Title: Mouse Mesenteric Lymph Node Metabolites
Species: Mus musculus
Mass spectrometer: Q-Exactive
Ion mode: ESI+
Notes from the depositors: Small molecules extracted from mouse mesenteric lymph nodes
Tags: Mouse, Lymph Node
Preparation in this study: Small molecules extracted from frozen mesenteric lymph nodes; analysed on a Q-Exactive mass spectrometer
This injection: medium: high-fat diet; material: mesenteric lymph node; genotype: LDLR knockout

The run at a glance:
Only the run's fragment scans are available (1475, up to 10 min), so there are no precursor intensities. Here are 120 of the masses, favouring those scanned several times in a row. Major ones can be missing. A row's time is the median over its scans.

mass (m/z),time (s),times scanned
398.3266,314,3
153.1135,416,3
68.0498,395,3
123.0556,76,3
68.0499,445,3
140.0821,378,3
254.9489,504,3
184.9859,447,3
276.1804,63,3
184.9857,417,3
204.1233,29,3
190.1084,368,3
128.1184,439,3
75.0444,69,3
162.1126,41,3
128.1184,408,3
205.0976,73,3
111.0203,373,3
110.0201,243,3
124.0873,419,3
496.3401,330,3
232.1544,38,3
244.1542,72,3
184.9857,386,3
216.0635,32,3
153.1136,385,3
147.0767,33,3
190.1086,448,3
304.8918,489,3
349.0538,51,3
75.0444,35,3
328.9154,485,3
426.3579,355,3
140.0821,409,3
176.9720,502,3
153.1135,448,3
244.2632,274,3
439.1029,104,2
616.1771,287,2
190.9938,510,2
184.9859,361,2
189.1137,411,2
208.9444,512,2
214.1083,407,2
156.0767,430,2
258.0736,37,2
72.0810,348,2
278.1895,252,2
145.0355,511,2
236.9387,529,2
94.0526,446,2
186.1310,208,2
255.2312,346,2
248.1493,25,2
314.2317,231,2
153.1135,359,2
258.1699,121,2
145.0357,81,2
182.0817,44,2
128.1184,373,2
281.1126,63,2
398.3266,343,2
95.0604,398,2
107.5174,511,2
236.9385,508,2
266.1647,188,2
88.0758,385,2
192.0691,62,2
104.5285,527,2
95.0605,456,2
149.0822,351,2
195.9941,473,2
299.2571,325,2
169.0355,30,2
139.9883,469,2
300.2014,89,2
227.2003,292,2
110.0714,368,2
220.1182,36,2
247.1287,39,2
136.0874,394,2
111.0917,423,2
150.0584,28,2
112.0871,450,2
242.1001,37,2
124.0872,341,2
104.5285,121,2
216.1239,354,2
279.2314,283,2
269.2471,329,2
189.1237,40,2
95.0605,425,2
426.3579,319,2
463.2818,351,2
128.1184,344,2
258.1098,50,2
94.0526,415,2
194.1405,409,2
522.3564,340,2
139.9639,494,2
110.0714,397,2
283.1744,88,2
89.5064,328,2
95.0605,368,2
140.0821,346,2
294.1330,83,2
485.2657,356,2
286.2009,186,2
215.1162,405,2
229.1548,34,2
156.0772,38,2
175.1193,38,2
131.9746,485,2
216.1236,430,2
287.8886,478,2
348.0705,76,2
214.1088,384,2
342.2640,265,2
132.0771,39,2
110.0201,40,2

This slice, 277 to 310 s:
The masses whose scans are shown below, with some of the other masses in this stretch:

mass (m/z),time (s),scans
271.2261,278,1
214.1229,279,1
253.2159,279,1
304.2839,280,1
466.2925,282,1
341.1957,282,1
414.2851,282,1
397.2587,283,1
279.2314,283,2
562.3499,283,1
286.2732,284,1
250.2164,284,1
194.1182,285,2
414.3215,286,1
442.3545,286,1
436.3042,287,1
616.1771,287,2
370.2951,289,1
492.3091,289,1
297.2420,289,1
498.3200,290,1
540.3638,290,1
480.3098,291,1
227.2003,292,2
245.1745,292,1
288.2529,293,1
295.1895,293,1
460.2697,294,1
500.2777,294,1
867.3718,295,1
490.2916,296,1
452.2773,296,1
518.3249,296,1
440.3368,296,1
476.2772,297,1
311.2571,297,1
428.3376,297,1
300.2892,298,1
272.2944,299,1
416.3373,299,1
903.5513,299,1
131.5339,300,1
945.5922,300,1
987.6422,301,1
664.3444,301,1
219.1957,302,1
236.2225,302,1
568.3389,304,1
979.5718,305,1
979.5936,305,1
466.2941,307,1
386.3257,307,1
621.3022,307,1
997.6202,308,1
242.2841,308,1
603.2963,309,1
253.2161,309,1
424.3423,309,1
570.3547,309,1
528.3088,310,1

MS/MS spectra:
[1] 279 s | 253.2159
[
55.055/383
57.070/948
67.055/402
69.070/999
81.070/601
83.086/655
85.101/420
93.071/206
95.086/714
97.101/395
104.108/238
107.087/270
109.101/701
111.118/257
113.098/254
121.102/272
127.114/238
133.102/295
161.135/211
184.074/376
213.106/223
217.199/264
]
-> Small ions: 121.102 C9H13+, 109.101 C8H13+, 97.101 C7H13+, 95.086 C7H11+, 93.071 C7H9+, 85.101 C6H13+, 83.086 C6H11+, 81.070 C6H9+, 69.070 C5H9+, 67.055 C5H7+, 57.070 C4H9+, 55.055 C4H7+. Formula: undetermined. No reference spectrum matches.

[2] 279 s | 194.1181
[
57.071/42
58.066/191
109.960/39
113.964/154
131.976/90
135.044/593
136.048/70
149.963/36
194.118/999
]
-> The ion is C11H16NO2+. Confidence 0.92.
Peaks: 57.071 C4H9+ (C7H7NO2 lost); 58.066 C3H8N+ (C8H8O2 lost); 135.044 C8H7O2+ (C3H9N lost); 194.118 C11H16NO2+ precursor
Structure candidates for C11H16NO2 [M]+, most likely first: (4-carboxyphenyl)methyl-trimethylazanium, C[N+](C)(C)Cc1ccc(C(=O)O)cc1: 0.22; (3-carboxyphenyl)methyl-trimethylazanium, C[N+](C)(C)Cc1cccc(C(=O)O)c1: 0.06; something else: 0.72

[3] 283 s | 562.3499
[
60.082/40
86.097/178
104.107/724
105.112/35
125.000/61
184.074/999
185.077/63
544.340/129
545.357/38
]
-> Likely the lipid PC 20:2 (C28H52NO8P, [M+H]+). Confidence 0.83.
Peaks: 60.082 C3H10N+; 86.097 C5H12N+; 104.107 C5H14NO+; 125.000 C2H6O4P+; 184.074 C5H15NO4P+; 544.340 C28H51NO7P+ (H2O lost)

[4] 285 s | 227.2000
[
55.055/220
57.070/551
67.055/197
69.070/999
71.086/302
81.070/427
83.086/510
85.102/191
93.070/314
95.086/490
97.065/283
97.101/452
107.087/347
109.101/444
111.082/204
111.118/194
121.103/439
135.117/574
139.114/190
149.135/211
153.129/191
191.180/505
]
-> The ion is C14H27O2+. Confidence 1.00.
Peaks: 55.055 C4H7+ (C10H20O2 lost); 57.070 C4H9+ (C10H18O2 lost); 67.055 C5H7+ (C9H20O2 lost); 69.070 C5H9+ (C9H18O2 lost); 71.086 C5H11+ (C9H16O2 lost); 81.070 C6H9+ (C8H18O2 lost); 83.086 C6H11+ (C8H16O2 lost); 85.102 C6H13+ (C8H14O2 lost); 93.070 C7H9+; 95.086 C7H11+ (C7H16O2 lost); 97.065 C6H9O+ (C8H18O lost); 97.101 C7H13+ (C7H14O2 lost); 109.101 C8H13+ (C6H14O2 lost); 111.118 C8H15+ (C6H12O2 lost); 191.180 C14H23+ (2 H2O lost)

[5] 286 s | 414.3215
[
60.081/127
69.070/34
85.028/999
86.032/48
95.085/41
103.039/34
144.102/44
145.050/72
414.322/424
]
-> Level 3: CAR 16:1;O | C23H43NO5 | [M+H]+. The places of the oxygens and of any double bond are not determined.
Peaks: 60.081 C3H10N+; 85.028 C4H5O2+; 95.085 C7H11+; 144.102 C7H14NO2+; 145.050 C6H9O4+; 414.322 C23H44NO5+ precursor

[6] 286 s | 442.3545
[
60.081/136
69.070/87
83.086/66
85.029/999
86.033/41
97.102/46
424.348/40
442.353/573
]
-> acylcarnitine; CAR 18:1;O; C25H47NO5; [M+H]+.
Peaks: 60.081 C3H10N+; 69.070 C5H9+; 83.086 C6H11+; 85.029 C4H5O2+; 97.102 C7H13+; 442.353 C25H48NO5+ precursor

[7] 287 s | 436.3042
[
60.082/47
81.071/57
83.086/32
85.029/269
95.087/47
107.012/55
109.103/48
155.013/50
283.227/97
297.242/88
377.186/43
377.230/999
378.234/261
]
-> Elutes with scan 5, and the two masses fit one molecule, C23H43NO5, as [M+H]+ there and [M+Na]+ here. Likely the lipid CAR 16:1;O (C23H43NO5, [M+Na]+). This ion alone may not settle the call. Confidence 0.88.
Peaks: 60.082 C3H10N+; 81.071 C6H9+; 85.029 C4H5O2+; 95.087 C7H11+; 283.227 C17H31O3+ (C6H12NNaO2 lost); 377.230 C20H34NaO5+ (C3H9N lost)

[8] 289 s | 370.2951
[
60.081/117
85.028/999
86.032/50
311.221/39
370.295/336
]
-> Ion C21H40NO4+, likely [M]+ of C21H40NO4; structure open. Confidence 0.89. Likely class: Fatty Acyls.
Peaks: 60.081 C3H10N+; 85.028 C4H5O2+; 370.295 C21H40NO4+ precursor

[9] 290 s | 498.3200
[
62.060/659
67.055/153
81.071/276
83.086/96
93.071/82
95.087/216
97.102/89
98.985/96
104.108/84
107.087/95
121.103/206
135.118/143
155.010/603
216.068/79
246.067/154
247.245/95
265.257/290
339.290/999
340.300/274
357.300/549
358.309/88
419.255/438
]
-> The ion is C23H49NO8P+. Confidence 0.98. Likely class: Glycerophospholipids.
Peaks: 62.060 C2H8NO+; 67.055 C5H7+; 81.071 C6H9+; 83.086 C6H11+; 93.071 C7H9+; 95.087 C7H11+; 97.102 C7H13+; 98.985 H4O4P+; 104.108 C5H14NO+; 107.087 C8H11+; 155.010 C3H8O5P+; 339.290 C21H39O3+; 357.300 C21H41O4+ (C2H8NO4P lost); 419.255 C21H40O6P+

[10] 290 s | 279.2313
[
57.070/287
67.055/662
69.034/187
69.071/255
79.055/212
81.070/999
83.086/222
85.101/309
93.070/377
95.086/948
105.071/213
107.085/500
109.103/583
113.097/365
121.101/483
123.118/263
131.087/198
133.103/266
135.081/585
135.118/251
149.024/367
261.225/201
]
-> Small ions: 121.101 C9H13+, 107.085 C8H11+, 105.071 C8H9+, 95.086 C7H11+, 93.070 C7H9+, 85.101 C6H13+, 83.086 C6H11+, 81.070 C6H9+, 79.055 C6H7+, 69.071 C5H9+, 69.034 C4H5O+, 67.055 C5H7+, 57.070 C4H9+. Formula candidates: C18H31O2+, score 0.46. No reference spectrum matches.

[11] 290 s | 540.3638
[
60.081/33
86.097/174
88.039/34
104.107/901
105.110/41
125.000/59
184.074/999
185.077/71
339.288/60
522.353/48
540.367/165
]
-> Ion C26H55NO8P+, likely [M+H]+ of C26H54NO8P; structure open. Confidence 0.93. Likely class: Glycerophospholipids.
Peaks: 86.097 C5H12N+; 104.107 C5H14NO+; 125.000 C2H6O4P+; 184.074 C5H15NO4P+; 339.288 C21H39O3+; 522.353 C26H53NO7P+ (H2O lost); 540.367 C26H55NO8P+ precursor

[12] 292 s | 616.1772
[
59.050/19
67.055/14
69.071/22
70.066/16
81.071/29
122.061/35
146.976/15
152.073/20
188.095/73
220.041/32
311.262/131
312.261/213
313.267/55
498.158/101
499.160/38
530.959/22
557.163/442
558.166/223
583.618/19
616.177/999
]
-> Small ions: 122.061 C7H8NO+, 81.071 C6H9+. Formula: undetermined. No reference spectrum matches.

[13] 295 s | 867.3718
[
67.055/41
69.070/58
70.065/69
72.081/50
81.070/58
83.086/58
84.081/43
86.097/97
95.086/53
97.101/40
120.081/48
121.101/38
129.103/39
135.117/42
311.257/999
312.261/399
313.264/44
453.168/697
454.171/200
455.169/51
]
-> Small ions: 95.086 C7H11+, 86.097 C5H12N+, 83.086 C6H11+, 81.070 C6H9+, 70.065 C4H8N+, 69.070 C5H9+. Formula: undetermined. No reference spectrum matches.

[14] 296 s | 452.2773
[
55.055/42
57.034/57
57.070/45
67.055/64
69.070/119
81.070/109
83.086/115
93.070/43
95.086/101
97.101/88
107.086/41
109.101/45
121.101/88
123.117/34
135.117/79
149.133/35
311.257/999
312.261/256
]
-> Fragments are those of a lysophosphatidylethanolamine. Mass fits LPE 16:1, C21H42NO7P, as [M+H]+.
Peaks: 55.055 C4H7+; 57.034 C3H5O+; 57.070 C4H9+; 67.055 C5H7+; 69.070 C5H9+; 81.070 C6H9+; 83.086 C6H11+; 93.070 C7H9+; 95.086 C7H11+; 97.101 C7H13+; 107.086 C8H11+; 109.101 C8H13+; 121.101 C9H13+; 135.117 C10H15+; 311.257 C19H35O3+ (C2H8NO4P lost)

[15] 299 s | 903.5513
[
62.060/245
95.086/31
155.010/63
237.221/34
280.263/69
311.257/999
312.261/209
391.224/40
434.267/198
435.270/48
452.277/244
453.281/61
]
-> Elutes with scan 14, and together they fit one molecule, C21H42NO7P, as [M+H]+ there and [2M+H]+ here. The ion is then C42H85N2O14P2+.
Peaks: 62.060 C2H8NO+; 155.010 C3H8O5P+; 280.263 C18H34NO+; 311.257 C19H35O3+

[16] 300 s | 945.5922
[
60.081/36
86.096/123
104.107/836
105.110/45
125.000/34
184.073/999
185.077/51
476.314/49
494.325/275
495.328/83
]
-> Small ions: 104.107 C5H14NO+, 86.096 C5H12N+. Possible markers: 104.107 (choline). Formula: undetermined. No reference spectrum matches.

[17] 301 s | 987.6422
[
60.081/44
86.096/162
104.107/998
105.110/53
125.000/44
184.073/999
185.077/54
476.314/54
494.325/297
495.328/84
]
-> Ion formula probably C48H97N2O14P2+. Confidence 0.88. Likely class: Glycerophospholipids.
Peaks: 60.081 C3H10N+; 86.096 C5H12N+; 104.107 C5H14NO+; 125.000 C2H6O4P+; 184.073 C5H15NO4P+

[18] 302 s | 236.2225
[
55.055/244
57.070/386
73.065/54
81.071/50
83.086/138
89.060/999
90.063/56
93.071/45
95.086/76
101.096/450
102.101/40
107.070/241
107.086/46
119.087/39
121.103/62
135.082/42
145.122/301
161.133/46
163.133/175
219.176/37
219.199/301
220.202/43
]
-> Likely 1-[2-(2-butoxyethoxy)ethoxy]butane, CCCCOCCOCCOCCCC (C12H26O3, [M+NH4]+). Confidence 0.75. Likely class: Organooxygen compounds.
Peaks: 55.055 C4H7+; 57.070 C4H9+; 73.065 C4H9O+; 81.071 C6H9+; 83.086 C6H11+; 93.071 C7H9+; 95.086 C7H11+; 101.096 C6H13O+; 107.070 C4H11O3+ (C8H19N lost); 107.086 C8H11+; 163.133 C8H19O3+ (C4H11N lost)
Structure candidates for C12H26O3 [M+NH4]+, most likely first: 1-[2-(2-butoxyethoxy)ethoxy]butane, CCCCOCCOCCOCCCC: 0.75; something else: 0.25

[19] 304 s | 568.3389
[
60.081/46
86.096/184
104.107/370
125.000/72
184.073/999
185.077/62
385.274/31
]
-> Level 3: LPC 22:6 | C30H50NO7P | [M+H]+.
Peaks: 60.081 C3H10N+; 86.096 C5H12N+; 104.107 C5H14NO+; 125.000 C2H6O4P+; 184.073 C5H15NO4P+

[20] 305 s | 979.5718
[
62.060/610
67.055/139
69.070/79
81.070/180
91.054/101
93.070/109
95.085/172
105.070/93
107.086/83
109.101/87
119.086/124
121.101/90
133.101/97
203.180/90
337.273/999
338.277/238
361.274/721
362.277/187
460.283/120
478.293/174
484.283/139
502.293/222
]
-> Small ions: 133.101 C10H13+, 121.101 C9H13+, 119.086 C9H11+, 109.101 C8H13+, 107.086 C8H11+, 105.070 C8H9+, 95.085 C7H11+, 93.070 C7H9+, 91.054 C7H7+, 81.070 C6H9+, 69.070 C5H9+, 67.055 C5H7+, 62.060 C2H8NO+. Formula: undetermined. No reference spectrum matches.

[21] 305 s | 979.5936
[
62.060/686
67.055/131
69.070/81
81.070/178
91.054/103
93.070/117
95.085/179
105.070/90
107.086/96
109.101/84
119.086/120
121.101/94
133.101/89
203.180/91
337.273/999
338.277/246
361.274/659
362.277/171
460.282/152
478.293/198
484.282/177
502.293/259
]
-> Small ions: 133.101 C10H13+, 121.101 C9H13+, 119.086 C9H11+, 109.101 C8H13+, 107.086 C8H11+, 105.070 C8H9+, 95.085 C7H11+, 93.070 C7H9+, 91.054 C7H7+, 81.070 C6H9+, 69.070 C5H9+, 67.055 C5H7+, 62.060 C2H8NO+. Formula: undetermined. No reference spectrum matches.

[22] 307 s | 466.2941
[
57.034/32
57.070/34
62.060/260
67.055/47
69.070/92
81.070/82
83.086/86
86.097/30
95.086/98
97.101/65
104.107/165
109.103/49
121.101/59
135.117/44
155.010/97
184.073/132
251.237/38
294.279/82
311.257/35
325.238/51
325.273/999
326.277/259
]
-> The ion is C22H45NO7P+. Confidence 1.00. Likely class: Glycerophospholipids.
Peaks: 62.060 C2H8NO+; 67.055 C5H7+; 69.070 C5H9+; 81.070 C6H9+; 83.086 C6H11+; 95.086 C7H11+; 97.101 C7H13+; 104.107 C5H14NO+; 121.101 C9H13+; 135.117 C10H15+; 155.010 C3H8O5P+; 184.073 C5H15NO4P+; 294.279 C19H36NO+ (C3H9O6P lost); 325.238 C19H33O4+; 325.273 C20H37O3+ (C2H8NO4P lost)

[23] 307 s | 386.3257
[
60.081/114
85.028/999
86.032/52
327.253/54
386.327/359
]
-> [M+H]+ of CAR 15:0, C22H43NO4 (rule-based lipid annotation).
Peaks: 60.081 C3H10N+; 85.028 C4H5O2+; 327.253 C19H35O4+ (C3H9N lost); 386.327 C22H44NO4+ precursor

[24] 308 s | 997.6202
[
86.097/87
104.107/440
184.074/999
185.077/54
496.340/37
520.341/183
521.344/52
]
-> Small ions: 104.107 C5H14NO+, 86.097 C5H12N+. Possible markers: 104.107 (choline). Formula: undetermined. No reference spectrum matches.

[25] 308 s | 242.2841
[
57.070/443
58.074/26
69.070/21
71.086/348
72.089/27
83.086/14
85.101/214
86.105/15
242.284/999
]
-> The ion is C16H36N+. Confidence 1.00. Likely class: Organonitrogen compounds.
Peaks: 57.070 C4H9+ (C12H27N lost); 69.070 C5H9+; 71.086 C5H11+ (C11H25N lost); 85.101 C6H13+ (C10H23N lost); 242.284 C16H36N+ precursor

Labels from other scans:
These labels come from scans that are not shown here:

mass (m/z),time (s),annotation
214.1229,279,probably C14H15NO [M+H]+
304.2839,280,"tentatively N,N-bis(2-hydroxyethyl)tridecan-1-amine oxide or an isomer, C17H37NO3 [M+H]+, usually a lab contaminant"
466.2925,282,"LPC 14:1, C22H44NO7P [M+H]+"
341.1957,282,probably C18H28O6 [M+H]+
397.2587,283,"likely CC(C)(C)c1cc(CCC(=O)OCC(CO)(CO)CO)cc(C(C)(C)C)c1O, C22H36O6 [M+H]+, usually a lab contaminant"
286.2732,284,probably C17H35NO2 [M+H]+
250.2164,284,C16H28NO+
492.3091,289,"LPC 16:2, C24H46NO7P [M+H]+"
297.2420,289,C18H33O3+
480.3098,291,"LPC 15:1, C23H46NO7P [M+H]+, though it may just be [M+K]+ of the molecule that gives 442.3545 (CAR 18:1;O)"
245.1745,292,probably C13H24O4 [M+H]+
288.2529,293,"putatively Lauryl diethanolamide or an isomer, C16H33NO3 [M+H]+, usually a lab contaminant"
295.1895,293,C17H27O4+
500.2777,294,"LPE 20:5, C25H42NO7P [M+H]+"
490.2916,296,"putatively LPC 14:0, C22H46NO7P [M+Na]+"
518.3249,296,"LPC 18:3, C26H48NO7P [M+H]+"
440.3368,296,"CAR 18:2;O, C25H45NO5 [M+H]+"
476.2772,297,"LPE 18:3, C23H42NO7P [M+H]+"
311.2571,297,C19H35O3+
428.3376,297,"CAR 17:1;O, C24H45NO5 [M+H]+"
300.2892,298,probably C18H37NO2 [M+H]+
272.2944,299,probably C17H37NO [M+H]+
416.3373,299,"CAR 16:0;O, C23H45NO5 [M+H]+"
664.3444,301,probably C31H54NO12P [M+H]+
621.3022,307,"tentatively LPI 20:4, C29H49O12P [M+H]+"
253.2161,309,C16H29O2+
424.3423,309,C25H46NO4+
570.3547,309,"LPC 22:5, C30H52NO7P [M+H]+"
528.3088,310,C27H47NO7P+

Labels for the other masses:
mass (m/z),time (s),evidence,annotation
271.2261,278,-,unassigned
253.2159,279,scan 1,unassigned
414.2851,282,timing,"probably [M+NH4]+ of the molecule that gives 397.2587 (C22H36O6), usually a lab contaminant"
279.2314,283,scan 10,unassigned
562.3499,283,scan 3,"likely PC 20:2, C28H52NO8P [M+H]+"
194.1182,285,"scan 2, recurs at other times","C11H16NO2+ (perhaps background, or a peak's tail)"
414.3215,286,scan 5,"CAR 16:1;O, C23H43NO5 [M+H]+"
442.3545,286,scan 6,"CAR 18:1;O, C25H47NO5 [M+H]+"
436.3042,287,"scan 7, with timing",probably [M+Na]+ of the molecule that gives 414.3215 (CAR 16:1;O)
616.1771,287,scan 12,unassigned
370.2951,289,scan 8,probably C21H40NO4 [M]+
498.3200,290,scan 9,C23H49NO8P+
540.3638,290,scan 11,probably C26H54NO8P [M+H]+
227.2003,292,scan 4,C14H27O2+
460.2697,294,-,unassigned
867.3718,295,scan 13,unassigned
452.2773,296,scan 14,"LPE 16:1, C21H42NO7P [M+H]+"
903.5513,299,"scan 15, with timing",probably [2M+H]+ of the molecule that gives 452.2773 (LPE 16:1)
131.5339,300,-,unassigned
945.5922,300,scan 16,unassigned
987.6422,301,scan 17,tentatively C48H97N2O14P2+
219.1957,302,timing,"probably [M+H]+ of the molecule that gives 236.2225 (likely 1-[2-(2-butoxyethoxy)ethoxy]butane), usually a lab contaminant"
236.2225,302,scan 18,"likely 1-[2-(2-butoxyethoxy)ethoxy]butane, C12H26O3 [M+NH4]+, usually a lab contaminant"
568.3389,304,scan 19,"LPC 22:6, C30H50NO7P [M+H]+"
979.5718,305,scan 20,unassigned
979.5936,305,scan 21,unassigned
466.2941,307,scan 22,C22H45NO7P+
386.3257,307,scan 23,"CAR 15:0, C22H43NO4 [M+H]+"
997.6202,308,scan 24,unassigned
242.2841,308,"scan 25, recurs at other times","C16H36N+ (perhaps background, or a peak's tail)"
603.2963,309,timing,probably [M+H-H2O]+ of the molecule that gives 621.3022 (tentatively LPI 20:4)

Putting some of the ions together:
- At 283 s, 2 masses probably come from one molecule, likely CC(C)(C)c1cc(CCC(=O)OCC(CO)(CO)CO)cc(C(C)(C)C)c1O (C22H36O6), usually a lab contaminant: 397.2587 [M+H]+ and 414.2851 [M+NH4]+.
- At 286 s, 2 masses probably come from one molecule, CAR 16:1;O (C23H43NO5): 414.3215 [M+H]+ and 436.3042 [M+Na]+.
- At 296 s, 2 masses probably come from one molecule, LPE 16:1 (C21H42NO7P): 452.2773 [M+H]+ and 903.5513 [2M+H]+.
- At 302 s, 2 masses probably come from one molecule, likely 1-[2-(2-butoxyethoxy)ethoxy]butane (C12H26O3), usually a lab contaminant: 236.2225 [M+NH4]+ and 219.1957 [M+H]+.
- At 307 s, 2 masses probably come from one molecule, tentatively LPI 20:4 (C29H49O12P): 621.3022 [M+H]+ and 603.2963 [M+H-H2O]+.